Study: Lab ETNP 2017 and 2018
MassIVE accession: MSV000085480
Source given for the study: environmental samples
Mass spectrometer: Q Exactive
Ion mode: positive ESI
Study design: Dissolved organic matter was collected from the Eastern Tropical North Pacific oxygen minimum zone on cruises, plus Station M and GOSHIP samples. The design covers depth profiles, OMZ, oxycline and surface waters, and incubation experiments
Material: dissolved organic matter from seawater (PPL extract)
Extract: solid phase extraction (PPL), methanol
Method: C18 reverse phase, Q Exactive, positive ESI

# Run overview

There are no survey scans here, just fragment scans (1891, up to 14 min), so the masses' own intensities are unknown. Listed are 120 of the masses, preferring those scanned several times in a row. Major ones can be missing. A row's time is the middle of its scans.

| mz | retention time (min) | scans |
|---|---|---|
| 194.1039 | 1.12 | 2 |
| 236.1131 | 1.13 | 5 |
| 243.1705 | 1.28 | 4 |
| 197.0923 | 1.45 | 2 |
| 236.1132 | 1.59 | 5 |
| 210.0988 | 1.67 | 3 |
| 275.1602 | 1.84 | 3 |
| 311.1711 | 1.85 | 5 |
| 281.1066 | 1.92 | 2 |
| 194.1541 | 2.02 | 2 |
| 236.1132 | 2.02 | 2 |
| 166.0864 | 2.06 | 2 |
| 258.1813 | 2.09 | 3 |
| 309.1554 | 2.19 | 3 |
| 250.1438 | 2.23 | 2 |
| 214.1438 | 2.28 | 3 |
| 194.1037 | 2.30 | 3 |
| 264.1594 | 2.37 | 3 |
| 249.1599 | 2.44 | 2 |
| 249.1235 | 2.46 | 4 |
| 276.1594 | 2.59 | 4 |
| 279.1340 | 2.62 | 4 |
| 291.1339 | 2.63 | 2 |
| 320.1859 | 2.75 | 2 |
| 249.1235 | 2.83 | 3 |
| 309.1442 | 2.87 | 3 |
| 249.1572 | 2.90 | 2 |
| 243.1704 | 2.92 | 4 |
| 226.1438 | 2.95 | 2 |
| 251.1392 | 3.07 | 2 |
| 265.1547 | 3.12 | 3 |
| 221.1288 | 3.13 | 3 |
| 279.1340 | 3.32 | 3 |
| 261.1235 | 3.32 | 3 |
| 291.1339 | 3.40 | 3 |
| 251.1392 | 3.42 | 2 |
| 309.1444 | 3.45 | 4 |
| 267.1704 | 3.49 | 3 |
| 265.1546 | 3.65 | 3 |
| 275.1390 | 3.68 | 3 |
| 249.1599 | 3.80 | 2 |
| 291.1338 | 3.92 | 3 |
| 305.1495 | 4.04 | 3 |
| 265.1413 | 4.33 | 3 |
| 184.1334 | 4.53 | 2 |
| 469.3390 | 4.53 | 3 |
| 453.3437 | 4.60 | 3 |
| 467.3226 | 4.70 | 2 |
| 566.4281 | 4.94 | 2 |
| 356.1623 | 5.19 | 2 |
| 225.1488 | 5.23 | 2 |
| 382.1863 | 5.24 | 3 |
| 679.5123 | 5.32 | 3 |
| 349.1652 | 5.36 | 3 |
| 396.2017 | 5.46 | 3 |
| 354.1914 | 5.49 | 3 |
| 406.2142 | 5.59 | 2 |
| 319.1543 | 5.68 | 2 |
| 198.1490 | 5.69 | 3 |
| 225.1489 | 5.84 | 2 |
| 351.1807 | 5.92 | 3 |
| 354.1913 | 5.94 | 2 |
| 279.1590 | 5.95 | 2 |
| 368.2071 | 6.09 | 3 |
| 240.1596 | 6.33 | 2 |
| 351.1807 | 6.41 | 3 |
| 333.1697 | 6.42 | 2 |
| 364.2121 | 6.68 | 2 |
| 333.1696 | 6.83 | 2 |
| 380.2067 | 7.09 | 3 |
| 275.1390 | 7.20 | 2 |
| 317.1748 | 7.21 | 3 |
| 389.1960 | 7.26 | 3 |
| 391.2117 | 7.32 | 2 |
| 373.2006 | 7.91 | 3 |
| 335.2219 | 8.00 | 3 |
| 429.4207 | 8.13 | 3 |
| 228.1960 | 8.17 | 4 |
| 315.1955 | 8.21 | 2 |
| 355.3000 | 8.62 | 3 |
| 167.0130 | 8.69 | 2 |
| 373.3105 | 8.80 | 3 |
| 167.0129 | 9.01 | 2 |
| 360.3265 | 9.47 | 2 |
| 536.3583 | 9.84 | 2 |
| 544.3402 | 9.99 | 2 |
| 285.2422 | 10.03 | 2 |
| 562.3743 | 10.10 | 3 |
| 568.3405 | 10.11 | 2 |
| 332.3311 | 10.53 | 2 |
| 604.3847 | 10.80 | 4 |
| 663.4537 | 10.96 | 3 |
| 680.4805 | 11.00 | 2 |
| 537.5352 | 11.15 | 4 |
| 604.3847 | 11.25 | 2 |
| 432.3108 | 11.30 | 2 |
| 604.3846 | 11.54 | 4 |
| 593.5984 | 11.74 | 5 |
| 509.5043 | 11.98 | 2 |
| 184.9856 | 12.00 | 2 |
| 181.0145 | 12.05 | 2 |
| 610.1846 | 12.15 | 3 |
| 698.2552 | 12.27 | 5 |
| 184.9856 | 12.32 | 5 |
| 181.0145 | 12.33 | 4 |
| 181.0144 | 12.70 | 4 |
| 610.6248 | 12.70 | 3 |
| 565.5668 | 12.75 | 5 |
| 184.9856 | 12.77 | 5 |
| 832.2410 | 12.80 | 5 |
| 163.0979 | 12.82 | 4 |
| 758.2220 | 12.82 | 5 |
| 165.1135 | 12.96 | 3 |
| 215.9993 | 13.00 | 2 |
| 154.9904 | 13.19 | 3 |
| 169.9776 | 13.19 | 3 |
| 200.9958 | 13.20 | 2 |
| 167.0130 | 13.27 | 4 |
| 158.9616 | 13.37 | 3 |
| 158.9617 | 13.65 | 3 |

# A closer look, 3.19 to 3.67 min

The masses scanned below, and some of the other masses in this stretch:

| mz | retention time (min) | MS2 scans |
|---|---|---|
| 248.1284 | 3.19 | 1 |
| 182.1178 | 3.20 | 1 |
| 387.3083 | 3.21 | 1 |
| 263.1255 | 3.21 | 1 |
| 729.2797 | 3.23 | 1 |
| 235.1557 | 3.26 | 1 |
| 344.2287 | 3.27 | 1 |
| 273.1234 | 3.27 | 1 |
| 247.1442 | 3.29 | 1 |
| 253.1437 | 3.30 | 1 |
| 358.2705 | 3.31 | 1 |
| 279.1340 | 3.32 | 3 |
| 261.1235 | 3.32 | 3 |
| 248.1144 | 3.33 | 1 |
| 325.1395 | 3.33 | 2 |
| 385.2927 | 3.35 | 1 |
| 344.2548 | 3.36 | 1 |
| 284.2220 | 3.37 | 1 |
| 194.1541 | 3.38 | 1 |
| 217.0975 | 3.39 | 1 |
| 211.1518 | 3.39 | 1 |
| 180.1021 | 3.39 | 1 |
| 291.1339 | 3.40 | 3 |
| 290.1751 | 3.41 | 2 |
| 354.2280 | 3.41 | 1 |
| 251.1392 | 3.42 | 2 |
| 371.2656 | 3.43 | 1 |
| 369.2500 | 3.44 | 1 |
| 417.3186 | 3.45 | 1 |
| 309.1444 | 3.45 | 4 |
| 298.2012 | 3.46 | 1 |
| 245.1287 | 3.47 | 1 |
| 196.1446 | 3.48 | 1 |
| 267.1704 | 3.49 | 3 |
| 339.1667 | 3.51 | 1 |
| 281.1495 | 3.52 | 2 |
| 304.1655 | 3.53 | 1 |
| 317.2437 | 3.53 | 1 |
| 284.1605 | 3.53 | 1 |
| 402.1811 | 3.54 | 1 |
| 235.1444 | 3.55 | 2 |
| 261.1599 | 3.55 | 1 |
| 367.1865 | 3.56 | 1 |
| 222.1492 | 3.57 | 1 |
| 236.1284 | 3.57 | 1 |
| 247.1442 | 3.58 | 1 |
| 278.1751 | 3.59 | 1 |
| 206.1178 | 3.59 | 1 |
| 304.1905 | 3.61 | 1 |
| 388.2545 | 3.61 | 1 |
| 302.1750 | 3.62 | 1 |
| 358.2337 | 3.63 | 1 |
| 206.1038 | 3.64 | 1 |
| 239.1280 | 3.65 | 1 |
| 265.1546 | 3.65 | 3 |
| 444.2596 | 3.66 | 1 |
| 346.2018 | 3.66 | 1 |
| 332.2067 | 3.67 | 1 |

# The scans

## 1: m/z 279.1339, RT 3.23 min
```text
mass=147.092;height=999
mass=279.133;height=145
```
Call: Tentatively alpha-ribazole, Cc1cc2ncn(C3OC(CO)C(O)C3O)c2cc1C or a related isomer (C14H18N2O4, [M+H]+). (p = 0.53). Likely class: Nucleoside and nucleotide analogues.
Peak assignments: 147.092 = C9H11N2+ | 279.133 = C14H19N2O4+ precursor
Candidates for C14H18N2O4 [M+H]+, with the chance of each: alpha-ribazole, Cc1cc2ncn(C3OC(CO)C(O)C3O)c2cc1C, p=48% | none of these, p=52%

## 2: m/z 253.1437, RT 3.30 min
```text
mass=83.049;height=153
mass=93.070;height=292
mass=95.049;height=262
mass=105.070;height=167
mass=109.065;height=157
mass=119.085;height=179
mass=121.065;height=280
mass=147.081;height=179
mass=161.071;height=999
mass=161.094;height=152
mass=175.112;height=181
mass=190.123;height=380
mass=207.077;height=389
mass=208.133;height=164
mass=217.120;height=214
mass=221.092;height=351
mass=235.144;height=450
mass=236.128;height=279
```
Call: C14H21O4+; most likely C14H20O4 as [M+H]+. No structure assigned.

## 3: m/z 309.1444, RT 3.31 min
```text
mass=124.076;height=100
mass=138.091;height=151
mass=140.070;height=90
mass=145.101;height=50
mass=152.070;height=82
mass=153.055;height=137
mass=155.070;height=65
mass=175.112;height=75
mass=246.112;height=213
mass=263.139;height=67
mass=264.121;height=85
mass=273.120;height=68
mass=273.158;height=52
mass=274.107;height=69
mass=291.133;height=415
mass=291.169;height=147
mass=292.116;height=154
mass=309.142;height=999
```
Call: Precursor loses H2O to 291.133, H2O + NH3 to 274.107, CH2O2 to 263.139. Low-mass fragments fit 155.070 C8H11O3+, 153.055 C8H9O3+, 152.070 C8H10NO2+, 145.101 C11H13+, 140.070 C7H10NO2+, 138.091 C8H12NO+, 124.076 C7H10NO+.

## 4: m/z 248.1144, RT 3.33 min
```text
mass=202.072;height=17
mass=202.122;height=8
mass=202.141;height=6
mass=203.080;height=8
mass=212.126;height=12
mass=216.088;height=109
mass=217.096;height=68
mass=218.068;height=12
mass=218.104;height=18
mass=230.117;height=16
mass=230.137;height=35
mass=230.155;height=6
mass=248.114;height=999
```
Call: Precursor loses CH2O to 218.104, CH4O to 216.088, C2H6O to 202.072.

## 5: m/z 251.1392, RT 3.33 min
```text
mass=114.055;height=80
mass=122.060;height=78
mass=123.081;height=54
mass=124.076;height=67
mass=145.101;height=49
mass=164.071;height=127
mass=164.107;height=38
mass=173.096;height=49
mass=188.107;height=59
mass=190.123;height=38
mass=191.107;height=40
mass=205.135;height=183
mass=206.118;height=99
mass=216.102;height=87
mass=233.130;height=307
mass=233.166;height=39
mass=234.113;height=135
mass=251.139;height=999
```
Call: C13H19N2O3+; most likely C13H18N2O3 as [M+H]+. No structure assigned. (p = 0.71).
Peak assignments: 114.055 = C5H8NO2+ | 122.060 = C7H8NO+ | 123.081 = C8H11O+ | 124.076 = C7H10NO+ | 145.101 = C11H13+ | 164.071 = C9H10NO2+ loss of C4H9NO | 164.107 = C10H14NO+ loss of C3H5NO2 | 173.096 = C12H13O+ loss of CH6N2O2 | 188.107 = C12H14NO+ loss of CH5NO2 | 190.123 = C12H16NO+ loss of CH3NO2 | 191.107 = C12H15O2+ loss of CH4N2O | 206.118 = C12H16NO2+ loss of CH3NO | 216.102 = C13H14NO2+ loss of H2O + NH3 | 234.113 = C13H16NO3+ loss of NH3 | 251.139 = C13H19N2O3+ precursor
Candidates for C13H18N2O3 [M+H]+, with the chance of each: Cladosin C (major tautomer), CC(C)=C1NC(=O)C(C(=N)C=CCC(C)O)=C1O, p=7% | CCC1C(=O)NC(=O)CC12CC(=O)N1CCCC12, p=3% | none of these, p=90%

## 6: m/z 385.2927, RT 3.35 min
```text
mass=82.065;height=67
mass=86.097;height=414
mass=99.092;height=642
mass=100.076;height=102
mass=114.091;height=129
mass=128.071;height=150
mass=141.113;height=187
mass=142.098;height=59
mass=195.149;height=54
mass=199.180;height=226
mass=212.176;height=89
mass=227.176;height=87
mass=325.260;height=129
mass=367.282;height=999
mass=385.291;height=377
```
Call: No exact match. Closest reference: leupeptin, CC(=O)NC(CC(C)C)C(=O)NC(CC(C)C)C(=O)NC(C=O)CCCN=C(N)N ([M+H]+ 427.3027), shifted by -42.0106 (-C2H2O). That gives C18H36N6O3 ([M+H]+). Reads as an acetyl group removed. The link is tentative.
Peak assignments: 82.065 = C5H8N+ | 86.097 = C5H12N+ | 99.092 = C5H11N2+ | 100.076 = C5H10NO+ | 114.091 = C6H12NO+ | 141.113 = C6H13N4+ | 142.098 = C6H12N3O+ | 195.149 = C11H19N2O+ | 212.176 = C11H22N3O+ | 227.176 = C12H23N2O2+ | 325.260 = C17H33N4O2+ loss of CH4N2O | 367.282 = C18H35N6O2+ loss of H2O | 385.291 = C18H37N6O3+ precursor

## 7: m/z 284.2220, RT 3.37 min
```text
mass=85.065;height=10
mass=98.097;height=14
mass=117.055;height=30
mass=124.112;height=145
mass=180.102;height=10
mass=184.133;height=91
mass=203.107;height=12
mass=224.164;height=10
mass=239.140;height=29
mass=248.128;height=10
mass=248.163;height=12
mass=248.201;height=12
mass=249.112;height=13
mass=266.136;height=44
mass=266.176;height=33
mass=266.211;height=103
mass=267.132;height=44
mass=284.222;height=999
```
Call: C16H30NO3+; most likely C16H29NO3 as [M+H]+. No structure assigned. (p = 0.84).
Peak assignments: 85.065 = C5H9O+ | 98.097 = C6H12N+ | 117.055 = C5H9O3+ | 124.112 = C8H14N+ | 184.133 = C10H18NO2+ | 224.164 = C13H22NO2+ loss of C3H8O | 248.201 = C16H26NO+ loss of 2 H2O | 266.211 = C16H28NO2+ loss of H2O | 284.222 = C16H30NO3+ precursor

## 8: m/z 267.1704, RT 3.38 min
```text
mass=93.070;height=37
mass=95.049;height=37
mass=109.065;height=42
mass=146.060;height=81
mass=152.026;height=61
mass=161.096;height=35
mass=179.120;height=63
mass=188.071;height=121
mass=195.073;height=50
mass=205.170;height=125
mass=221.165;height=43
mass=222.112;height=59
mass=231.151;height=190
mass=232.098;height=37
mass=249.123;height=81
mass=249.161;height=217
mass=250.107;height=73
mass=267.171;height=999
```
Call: The ion is C14H23N2O3+. This scan alone may not settle the call.

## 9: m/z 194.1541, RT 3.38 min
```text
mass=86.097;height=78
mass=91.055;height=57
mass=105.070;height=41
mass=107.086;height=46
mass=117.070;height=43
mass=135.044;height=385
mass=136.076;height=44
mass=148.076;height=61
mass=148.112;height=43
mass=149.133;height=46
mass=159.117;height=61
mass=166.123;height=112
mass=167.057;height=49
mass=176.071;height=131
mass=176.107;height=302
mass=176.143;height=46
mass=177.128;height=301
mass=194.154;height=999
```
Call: Tentative composition C12H20NO+.

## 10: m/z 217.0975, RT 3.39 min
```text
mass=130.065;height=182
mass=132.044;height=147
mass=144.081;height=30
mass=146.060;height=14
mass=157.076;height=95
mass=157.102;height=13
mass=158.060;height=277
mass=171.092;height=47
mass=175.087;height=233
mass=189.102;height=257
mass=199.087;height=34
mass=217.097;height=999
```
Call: The ion is C12H13N2O2+. (p = 1.00).
Peak assignments: 130.065 = C9H8N+ loss of C3H5NO2 | 132.044 = C8H6NO+ loss of C4H7NO | 144.081 = C10H10N+ loss of C2H3NO2 | 146.060 = C9H8NO+ loss of C3H5NO | 157.076 = C10H9N2+ loss of C2H4O2 | 158.060 = C10H8NO+ loss of C2H5NO | 171.092 = C11H11N2+ loss of CH2O2 | 175.087 = C10H11N2O+ loss of C2H2O | 189.102 = C11H13N2O+ loss of CO | 199.087 = C12H11N2O+ loss of H2O | 217.097 = C12H13N2O2+ precursor

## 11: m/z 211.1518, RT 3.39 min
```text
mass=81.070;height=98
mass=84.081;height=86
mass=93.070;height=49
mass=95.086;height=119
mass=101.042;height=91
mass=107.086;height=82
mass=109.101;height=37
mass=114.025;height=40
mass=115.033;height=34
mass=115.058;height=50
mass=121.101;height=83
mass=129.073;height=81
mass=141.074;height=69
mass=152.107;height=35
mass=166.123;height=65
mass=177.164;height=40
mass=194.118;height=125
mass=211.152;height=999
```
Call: Precursor loses H2S to 177.164. Low-mass fragments fit 109.101 C8H13+, 107.086 C8H11+, 95.086 C7H11+, 93.070 C7H9+, 84.081 C5H10N+, 81.070 C6H9+.

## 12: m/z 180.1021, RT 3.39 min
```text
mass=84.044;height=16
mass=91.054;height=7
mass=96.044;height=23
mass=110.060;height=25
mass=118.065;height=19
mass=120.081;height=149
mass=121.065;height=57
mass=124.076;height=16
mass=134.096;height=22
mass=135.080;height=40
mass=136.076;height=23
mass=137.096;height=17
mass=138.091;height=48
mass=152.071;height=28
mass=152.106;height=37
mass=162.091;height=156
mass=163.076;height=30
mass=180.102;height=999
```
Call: C10H14NO2+; most likely C10H13NO2 as [M+H]+. No structure assigned. (p = 0.92).
Peak assignments: 84.044 = C4H6NO+ loss of C6H8O | 91.054 = C7H7+ loss of C3H7NO2 | 96.044 = C5H6NO+ loss of C5H8O | 110.060 = C6H8NO+ loss of C4H6O | 118.065 = C8H8N+ loss of C2H6O2 | 120.081 = C8H10N+ loss of C2H4O2 | 121.065 = C8H9O+ loss of C2H5NO | 124.076 = C7H10NO+ loss of C3H4O | 134.096 = C9H12N+ loss of CH2O2 | 135.080 = C9H11O+ loss of CH3NO | 136.076 = C8H10NO+ loss of C2H4O | 137.096 = C9H13O+ loss of HNCO | 138.091 = C8H12NO+ loss of C2H2O | 152.071 = C8H10NO2+ loss of C2H4 | 152.106 = C9H14NO+ loss of CO | 162.091 = C10H12NO+ loss of H2O | 163.076 = C10H11O2+ loss of NH3 | 180.102 = C10H14NO2+ precursor
Candidates for C10H13NO2 [M+H]+, with the chance of each: Methyl l-phenylalaninate, COC(=O)C(N)Cc1ccccc1, p=15% | none of these, p=85%

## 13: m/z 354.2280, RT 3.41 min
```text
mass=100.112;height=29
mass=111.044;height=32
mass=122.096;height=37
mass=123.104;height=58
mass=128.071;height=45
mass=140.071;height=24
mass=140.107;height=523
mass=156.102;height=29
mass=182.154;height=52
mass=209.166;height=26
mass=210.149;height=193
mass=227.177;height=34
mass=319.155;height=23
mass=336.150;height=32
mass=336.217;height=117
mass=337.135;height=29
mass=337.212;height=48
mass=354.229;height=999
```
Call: Tentative composition C19H32NO5+. (p = 0.81).
Peak assignments: 100.112 = C6H14N+ | 111.044 = C6H7O2+ | 122.096 = C8H12N+ | 128.071 = C6H10NO2+ | 140.071 = C7H10NO2+ | 140.107 = C8H14NO+ | 156.102 = C8H14NO2+ | 182.154 = C11H20NO+ | 210.149 = C12H20NO2+ | 336.217 = C19H30NO4+ loss of H2O | 354.229 = C19H32NO5+ precursor

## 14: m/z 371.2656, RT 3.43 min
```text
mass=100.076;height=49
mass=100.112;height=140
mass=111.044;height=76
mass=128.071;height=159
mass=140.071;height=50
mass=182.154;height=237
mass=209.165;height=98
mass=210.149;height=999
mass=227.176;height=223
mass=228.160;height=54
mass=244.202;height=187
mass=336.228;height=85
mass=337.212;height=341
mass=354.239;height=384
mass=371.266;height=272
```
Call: [M+H]+ of C18H34N4O4, probably N'-[6-[(6-amino-6-oxohexanoyl)amino]hexyl]hexanediamide, NC(=O)CCCCC(=O)NCCCCCCNC(=O)CCCCC(N)=O. (p = 0.76).
Peak assignments: 100.076 = C5H10NO+ (piece *CCCCC(N)=O) | 100.112 = C6H14N+ | 111.044 = C6H7O2+ | 128.071 = C6H10NO2+ (piece *C(=O)CCCCC(N)=O) | 140.071 = C7H10NO2+ | 182.154 = C11H20NO+ | 209.165 = C12H21N2O+ | 210.149 = C12H20NO2+ | 227.176 = C12H23N2O2+ (piece *CCCCCCNC(=O)CCCCC(N)=O) | 228.160 = C12H22NO3+ | 244.202 = C12H26N3O2+ (piece *NCCCCCCNC(=O)CCCCC(N)=O) | 336.228 = C18H30N3O3+ loss of H2O + NH3 | 354.239 = C18H32N3O4+ loss of NH3 | 371.266 = C18H35N4O4+ precursor
Candidates for C18H34N4O4 [M+H]+, with the chance of each: N'-[6-[(6-amino-6-oxohexanoyl)amino]hexyl]hexanediamide, NC(=O)CCCCC(=O)NCCCCCCNC(=O)CCCCC(N)=O, p=76% | none of these, p=24%

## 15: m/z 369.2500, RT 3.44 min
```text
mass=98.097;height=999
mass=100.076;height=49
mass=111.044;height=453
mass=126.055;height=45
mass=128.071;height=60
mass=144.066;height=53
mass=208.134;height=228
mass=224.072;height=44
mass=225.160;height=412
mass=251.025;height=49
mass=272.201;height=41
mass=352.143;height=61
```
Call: Tentative composition C18H33N4O4+. (p = 0.79).
Peak assignments: 98.097 = C6H12N+ | 100.076 = C5H10NO+ | 111.044 = C6H7O2+ | 126.055 = C6H8NO2+ | 128.071 = C6H10NO2+ | 144.066 = C6H10NO3+ | 208.134 = C12H18NO2+ | 225.160 = C12H21N2O2+
Candidates for C18H32N4O4 [M+H]+, with the chance of each: NC(=O)CCCCC(=O)NC1(NC(=O)CCCCC(N)=O)CCCCC1 (in silico), p=14% | none of these, p=86%

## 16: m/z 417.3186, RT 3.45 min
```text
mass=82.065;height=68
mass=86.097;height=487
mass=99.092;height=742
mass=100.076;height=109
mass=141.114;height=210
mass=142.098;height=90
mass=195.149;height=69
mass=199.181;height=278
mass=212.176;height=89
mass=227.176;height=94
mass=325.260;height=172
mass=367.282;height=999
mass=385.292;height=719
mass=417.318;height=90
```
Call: Precursor loses CH4O to 385.292. Low-mass fragments fit 142.098 C6H12N3O+, 141.114 C6H13N4+, 100.076 C5H10NO+, 99.092 C5H11N2+, 86.097 C5H12N+, 82.065 C5H8N+.

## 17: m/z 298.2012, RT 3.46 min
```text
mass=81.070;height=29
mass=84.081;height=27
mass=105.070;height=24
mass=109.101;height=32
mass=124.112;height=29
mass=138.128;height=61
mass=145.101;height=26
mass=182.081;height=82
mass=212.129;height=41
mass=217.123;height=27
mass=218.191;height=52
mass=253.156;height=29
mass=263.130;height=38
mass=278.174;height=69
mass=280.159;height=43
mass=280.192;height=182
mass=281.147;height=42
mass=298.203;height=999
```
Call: Tentative composition C16H28NO4+. (p = 0.72).
Peak assignments: 81.070 = C6H9+ | 84.081 = C5H10N+ | 105.070 = C8H9+ | 109.101 = C8H13+ | 124.112 = C8H14N+ | 138.128 = C9H16N+ | 145.101 = C11H13+ | 182.081 = C9H12NO3+ | 212.129 = C11H18NO3+ loss of C5H10O | 217.123 = C14H17O2+ | 218.191 = C15H24N+ loss of CH4O4 | 298.203 = C16H28NO4+ precursor

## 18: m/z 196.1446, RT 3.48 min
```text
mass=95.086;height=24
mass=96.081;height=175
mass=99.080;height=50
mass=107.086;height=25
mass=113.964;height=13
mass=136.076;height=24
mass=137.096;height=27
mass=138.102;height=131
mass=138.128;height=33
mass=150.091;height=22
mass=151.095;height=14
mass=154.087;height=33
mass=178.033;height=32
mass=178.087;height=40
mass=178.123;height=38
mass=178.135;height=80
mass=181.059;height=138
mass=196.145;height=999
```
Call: Low-mass fragments fit 150.091 C9H12NO+, 138.128 C9H16N+, 138.102 C7H12N3+, 137.096 C9H13O+, 136.076 C8H10NO+, 107.086 C8H11+, 99.080 C6H11O+, 96.081 C6H10N+, 95.086 C7H11+.

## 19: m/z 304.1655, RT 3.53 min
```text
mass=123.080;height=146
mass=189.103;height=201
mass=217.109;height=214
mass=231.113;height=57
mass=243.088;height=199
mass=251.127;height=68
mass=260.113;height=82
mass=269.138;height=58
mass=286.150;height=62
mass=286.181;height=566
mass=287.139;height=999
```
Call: Tentative composition C16H22N3O3+. (p = 0.63).
Peak assignments: 123.080 = C8H11O+ | 189.103 = C11H13N2O+ | 217.109 = C13H15NO2+• | 231.113 = C13H15N2O2+ loss of C3H7NO | 287.139 = C16H19N2O3+ loss of NH3

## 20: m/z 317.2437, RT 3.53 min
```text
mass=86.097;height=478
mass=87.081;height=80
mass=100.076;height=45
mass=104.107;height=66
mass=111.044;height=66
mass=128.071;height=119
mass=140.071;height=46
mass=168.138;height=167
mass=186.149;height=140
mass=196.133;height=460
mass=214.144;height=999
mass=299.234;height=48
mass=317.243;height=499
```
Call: C16H33N2O4+; most likely C16H32N2O4 as [M+H]+. No structure assigned. (p = 0.91). Likely class: Fatty Acyls.
Peak assignments: 86.097 = C5H12N+ | 87.081 = C5H11O+ | 100.076 = C5H10NO+ | 104.107 = C5H14NO+ | 111.044 = C6H7O2+ | 128.071 = C6H10NO2+ | 140.071 = C7H10NO2+ | 168.138 = C10H18NO+ | 186.149 = C10H20NO2+ | 214.144 = C11H20NO3+ | 299.234 = C16H31N2O3+ loss of H2O | 317.243 = C16H33N2O4+ precursor
Candidates for C16H32N2O4 [M+H]+, with the chance of each: O=C(CCCCC(=O)NCCCCCO)NCCCCCO (in silico), p=15% | none of these, p=85%

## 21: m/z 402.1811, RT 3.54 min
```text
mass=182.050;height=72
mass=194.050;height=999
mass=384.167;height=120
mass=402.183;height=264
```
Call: Unassigned.

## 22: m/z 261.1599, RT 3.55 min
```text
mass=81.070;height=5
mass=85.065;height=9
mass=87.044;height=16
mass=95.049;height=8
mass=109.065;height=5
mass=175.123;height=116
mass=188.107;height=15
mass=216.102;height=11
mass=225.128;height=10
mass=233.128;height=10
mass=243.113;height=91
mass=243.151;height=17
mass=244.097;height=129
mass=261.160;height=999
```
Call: C15H21N2O2+; most likely C15H20N2O2 as [M+H]+. No structure assigned.

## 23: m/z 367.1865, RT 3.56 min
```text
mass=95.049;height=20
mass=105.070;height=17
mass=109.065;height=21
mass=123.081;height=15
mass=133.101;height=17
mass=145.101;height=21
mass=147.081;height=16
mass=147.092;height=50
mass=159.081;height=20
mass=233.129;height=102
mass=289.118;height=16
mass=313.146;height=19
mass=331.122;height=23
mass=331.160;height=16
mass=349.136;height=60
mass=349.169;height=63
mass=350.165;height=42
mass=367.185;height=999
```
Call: Tentative composition C18H27N2O6+. (p = 0.85).
Peak assignments: 95.049 = C6H7O+ | 105.070 = C8H9+ | 109.065 = C7H9O+ | 123.081 = C8H11O+ | 145.101 = C11H13+ | 147.081 = C10H11O+ | 147.092 = C9H11N2+ | 159.081 = C11H11O+ | 233.129 = C13H17N2O2+ | 289.118 = C15H17N2O4+ | 367.185 = C18H27N2O6+ precursor

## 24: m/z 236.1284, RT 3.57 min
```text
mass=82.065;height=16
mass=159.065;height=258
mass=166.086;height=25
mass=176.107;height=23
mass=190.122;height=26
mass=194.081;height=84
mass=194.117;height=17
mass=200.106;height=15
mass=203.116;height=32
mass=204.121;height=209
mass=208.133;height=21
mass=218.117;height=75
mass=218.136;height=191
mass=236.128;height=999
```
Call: Tentative composition C13H18NO3+.

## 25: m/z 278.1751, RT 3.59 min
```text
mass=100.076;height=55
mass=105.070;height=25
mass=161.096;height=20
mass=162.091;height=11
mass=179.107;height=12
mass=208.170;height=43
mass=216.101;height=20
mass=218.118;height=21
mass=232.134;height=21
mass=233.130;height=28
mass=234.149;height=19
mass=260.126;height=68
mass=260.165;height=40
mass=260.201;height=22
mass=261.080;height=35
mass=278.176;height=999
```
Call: The ion is C16H24NO3+. (p = 0.99).
Peak assignments: 100.076 = C5H10NO+ | 105.070 = C8H9+ | 161.096 = C11H13O+ | 162.091 = C10H12NO+ | 179.107 = C11H15O2+ loss of C5H9NO | 208.170 = C13H22NO+ loss of C3H2O2 | 216.101 = C13H14NO2+ | 218.118 = C13H16NO2+ loss of C3H8O | 232.134 = C14H18NO2+ loss of C2H6O | 234.149 = C14H20NO2+ loss of C2H4O | 260.165 = C16H22NO2+ loss of H2O | 278.176 = C16H24NO3+ precursor

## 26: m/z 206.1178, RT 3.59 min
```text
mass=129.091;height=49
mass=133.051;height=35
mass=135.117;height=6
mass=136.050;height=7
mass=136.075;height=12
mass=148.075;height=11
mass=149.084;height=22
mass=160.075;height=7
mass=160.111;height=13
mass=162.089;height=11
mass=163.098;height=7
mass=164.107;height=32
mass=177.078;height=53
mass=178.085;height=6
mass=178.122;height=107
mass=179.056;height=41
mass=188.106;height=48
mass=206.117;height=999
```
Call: Tentative composition C12H16NO2+. (p = 0.83).
Peak assignments: 129.091 = C7H13O2+ loss of C5H3N | 135.117 = C10H15+ loss of C2HNO2 | 136.075 = C8H10NO+ loss of C4H6O | 148.075 = C9H10NO+ loss of C3H6O | 149.084 = C9H11NO+• | 164.107 = C10H14NO+ loss of C2H2O | 177.078 = C10H11NO2+• | 178.085 = C10H12NO2+ loss of C2H4 | 178.122 = C11H16NO+ loss of CO | 188.106 = C12H14NO+ loss of H2O | 206.117 = C12H16NO2+ precursor

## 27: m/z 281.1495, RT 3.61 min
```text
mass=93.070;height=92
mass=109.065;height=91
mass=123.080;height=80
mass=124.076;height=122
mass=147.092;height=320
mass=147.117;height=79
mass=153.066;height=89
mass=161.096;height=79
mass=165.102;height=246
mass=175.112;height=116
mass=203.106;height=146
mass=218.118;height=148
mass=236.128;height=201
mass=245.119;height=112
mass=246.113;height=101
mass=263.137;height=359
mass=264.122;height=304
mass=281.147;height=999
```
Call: Precursor loses NH3 to 264.122, H2O + NH3 to 246.113, CH3NO to 236.128. Low-mass fragments fit 165.102 C9H13N2O+, 153.066 C7H9N2O2+, 147.117 C11H15+, 147.092 C9H11N2+, 124.076 C7H10NO+, 123.080 C8H11O+, 109.065 C7H9O+, 93.070 C7H9+.

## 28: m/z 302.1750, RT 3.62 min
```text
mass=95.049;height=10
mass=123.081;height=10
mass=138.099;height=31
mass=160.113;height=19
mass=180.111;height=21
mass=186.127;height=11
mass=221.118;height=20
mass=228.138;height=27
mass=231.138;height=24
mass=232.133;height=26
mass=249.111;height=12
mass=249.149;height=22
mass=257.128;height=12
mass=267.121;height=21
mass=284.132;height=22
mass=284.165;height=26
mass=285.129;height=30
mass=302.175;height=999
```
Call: Tentative composition C18H24NO3+. (p = 0.85).
Peak assignments: 95.049 = C6H7O+ | 123.081 = C8H11O+ | 160.113 = C11H14N+ | 186.127 = C13H16N+ | 221.118 = C13H17O3+ loss of C5H7N | 228.138 = C15H18NO+ loss of C3H6O2 | 231.138 = C15H19O2+ loss of C3H5NO | 232.133 = C14H18NO2+ loss of C4H6O | 249.149 = C15H21O3+ loss of C3H3N | 284.165 = C18H22NO2+ loss of H2O | 302.175 = C18H24NO3+ precursor
Candidates for C18H23NO3 [M+H]+, with the chance of each: isoxsuprine, CC(COc1ccccc1)NC(C)C(O)c1ccc(O)cc1, p=6% | CCCc1cccc2c3c([nH]c12)C(CC)(CC(=O)O)OCC3, p=5% | CCc1cccc2c3c(n(C)c12)C(CC)(CC(=O)O)OCC3, p=4% | none of these, p=85%

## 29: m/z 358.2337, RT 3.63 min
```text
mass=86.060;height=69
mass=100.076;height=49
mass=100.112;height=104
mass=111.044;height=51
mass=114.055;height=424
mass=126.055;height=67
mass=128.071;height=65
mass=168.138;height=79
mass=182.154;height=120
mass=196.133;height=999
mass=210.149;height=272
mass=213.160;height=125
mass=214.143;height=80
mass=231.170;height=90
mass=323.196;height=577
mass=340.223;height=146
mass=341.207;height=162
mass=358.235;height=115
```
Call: C17H32N3O5+; most likely C17H31N3O5 as [M+H]+. No structure assigned. (p = 0.95).
Peak assignments: 86.060 = C4H8NO+ | 100.076 = C5H10NO+ | 100.112 = C6H14N+ | 111.044 = C6H7O2+ | 114.055 = C5H8NO2+ | 126.055 = C6H8NO2+ | 128.071 = C6H10NO2+ | 168.138 = C10H18NO+ | 182.154 = C11H20NO+ | 196.133 = C11H18NO2+ | 210.149 = C12H20NO2+ | 213.160 = C11H21N2O2+ | 214.143 = C11H20NO3+ | 231.170 = C11H23N2O3+ | 323.196 = C17H27N2O4+ loss of H2O + NH3 | 340.223 = C17H30N3O4+ loss of H2O | 341.207 = C17H29N2O5+ loss of NH3 | 358.235 = C17H32N3O5+ precursor

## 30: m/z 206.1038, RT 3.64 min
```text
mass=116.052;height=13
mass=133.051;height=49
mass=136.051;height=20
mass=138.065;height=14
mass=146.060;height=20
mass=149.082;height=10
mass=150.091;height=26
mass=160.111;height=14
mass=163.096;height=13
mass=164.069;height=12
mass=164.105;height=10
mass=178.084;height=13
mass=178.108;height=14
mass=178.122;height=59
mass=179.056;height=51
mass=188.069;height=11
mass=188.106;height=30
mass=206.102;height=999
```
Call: Low-mass fragments fit 163.096 C7H15O4+, 150.091 C9H12NO+, 149.082 C7H9N4+, 133.051 C6H5N4+.

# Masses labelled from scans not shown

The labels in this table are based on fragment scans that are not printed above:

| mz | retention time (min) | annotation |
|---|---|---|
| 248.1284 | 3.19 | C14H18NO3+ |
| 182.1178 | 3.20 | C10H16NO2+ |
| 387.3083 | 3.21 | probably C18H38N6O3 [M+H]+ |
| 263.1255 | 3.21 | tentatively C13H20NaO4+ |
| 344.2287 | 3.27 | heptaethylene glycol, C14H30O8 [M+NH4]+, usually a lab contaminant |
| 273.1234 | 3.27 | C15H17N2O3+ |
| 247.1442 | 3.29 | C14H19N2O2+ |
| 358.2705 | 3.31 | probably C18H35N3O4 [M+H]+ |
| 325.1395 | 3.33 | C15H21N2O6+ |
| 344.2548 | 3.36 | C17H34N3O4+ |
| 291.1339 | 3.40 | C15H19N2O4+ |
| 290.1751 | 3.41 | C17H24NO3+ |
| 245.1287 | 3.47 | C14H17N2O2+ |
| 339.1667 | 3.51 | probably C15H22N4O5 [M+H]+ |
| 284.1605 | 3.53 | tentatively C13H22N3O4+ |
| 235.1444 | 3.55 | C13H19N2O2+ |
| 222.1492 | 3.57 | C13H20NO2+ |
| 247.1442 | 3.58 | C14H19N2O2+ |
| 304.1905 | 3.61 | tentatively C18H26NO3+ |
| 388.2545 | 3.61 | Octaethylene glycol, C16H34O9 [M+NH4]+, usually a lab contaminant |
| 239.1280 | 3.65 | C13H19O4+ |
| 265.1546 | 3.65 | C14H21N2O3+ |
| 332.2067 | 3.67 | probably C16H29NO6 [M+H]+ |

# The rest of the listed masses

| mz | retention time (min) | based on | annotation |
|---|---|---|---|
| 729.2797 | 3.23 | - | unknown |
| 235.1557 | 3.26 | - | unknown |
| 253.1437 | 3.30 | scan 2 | probably C14H20O4 [M+H]+ |
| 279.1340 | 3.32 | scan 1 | tentatively alpha-ribazole or an isomer, C14H18N2O4 [M+H]+ |
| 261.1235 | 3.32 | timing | probably [M+H-H2O]+ of the molecule that gives 279.1340 (tentatively alpha-ribazole or an isomer) |
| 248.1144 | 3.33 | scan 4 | unknown |
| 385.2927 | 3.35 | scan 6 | probably C18H36N6O3 [M+H]+ |
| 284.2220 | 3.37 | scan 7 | probably C16H29NO3 [M+H]+ |
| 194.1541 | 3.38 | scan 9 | tentatively C12H20NO+ |
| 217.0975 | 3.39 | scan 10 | C12H13N2O2+ |
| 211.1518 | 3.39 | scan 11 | unknown |
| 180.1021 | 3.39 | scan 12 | probably C10H13NO2 [M+H]+ |
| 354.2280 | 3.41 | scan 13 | tentatively C19H32NO5+ |
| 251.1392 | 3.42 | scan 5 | probably C13H18N2O3 [M+H]+ |
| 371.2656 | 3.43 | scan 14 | likely N'-[6-[(6-amino-6-oxohexanoyl)amino]hexyl]hexanediamide, C18H34N4O4 [M+H]+, usually a lab contaminant |
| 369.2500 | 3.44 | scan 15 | tentatively C18H33N4O4+ |
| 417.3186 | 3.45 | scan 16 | unknown |
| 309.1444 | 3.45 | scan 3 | unknown |
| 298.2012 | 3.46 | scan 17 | tentatively C16H28NO4+ |
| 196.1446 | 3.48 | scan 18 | unknown |
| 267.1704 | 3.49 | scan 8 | probably C14H23N2O3+ |
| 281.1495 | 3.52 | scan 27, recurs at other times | unknown (perhaps background, or a peak's tail) |
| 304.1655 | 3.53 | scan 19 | tentatively C16H22N3O3+ |
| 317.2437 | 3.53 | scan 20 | probably C16H32N2O4 [M+H]+ |
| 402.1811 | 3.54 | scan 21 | unknown |
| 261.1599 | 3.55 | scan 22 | probably C15H20N2O2 [M+H]+ |
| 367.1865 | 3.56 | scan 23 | tentatively C18H27N2O6+ |
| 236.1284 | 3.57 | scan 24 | tentatively C13H18NO3+ |
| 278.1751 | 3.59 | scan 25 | C16H24NO3+ |
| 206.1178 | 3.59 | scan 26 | tentatively C12H16NO2+ |
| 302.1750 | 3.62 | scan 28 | tentatively C18H24NO3+ |
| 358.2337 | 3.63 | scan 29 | probably C17H31N3O5 [M+H]+ |
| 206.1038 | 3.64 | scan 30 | unknown |
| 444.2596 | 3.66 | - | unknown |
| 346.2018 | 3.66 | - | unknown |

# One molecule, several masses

- At 3.32 min, 2 masses probably come from one molecule, tentatively alpha-ribazole or an isomer (C14H18N2O4): 279.1340 [M+H]+ and 261.1235 [M+H-H2O]+.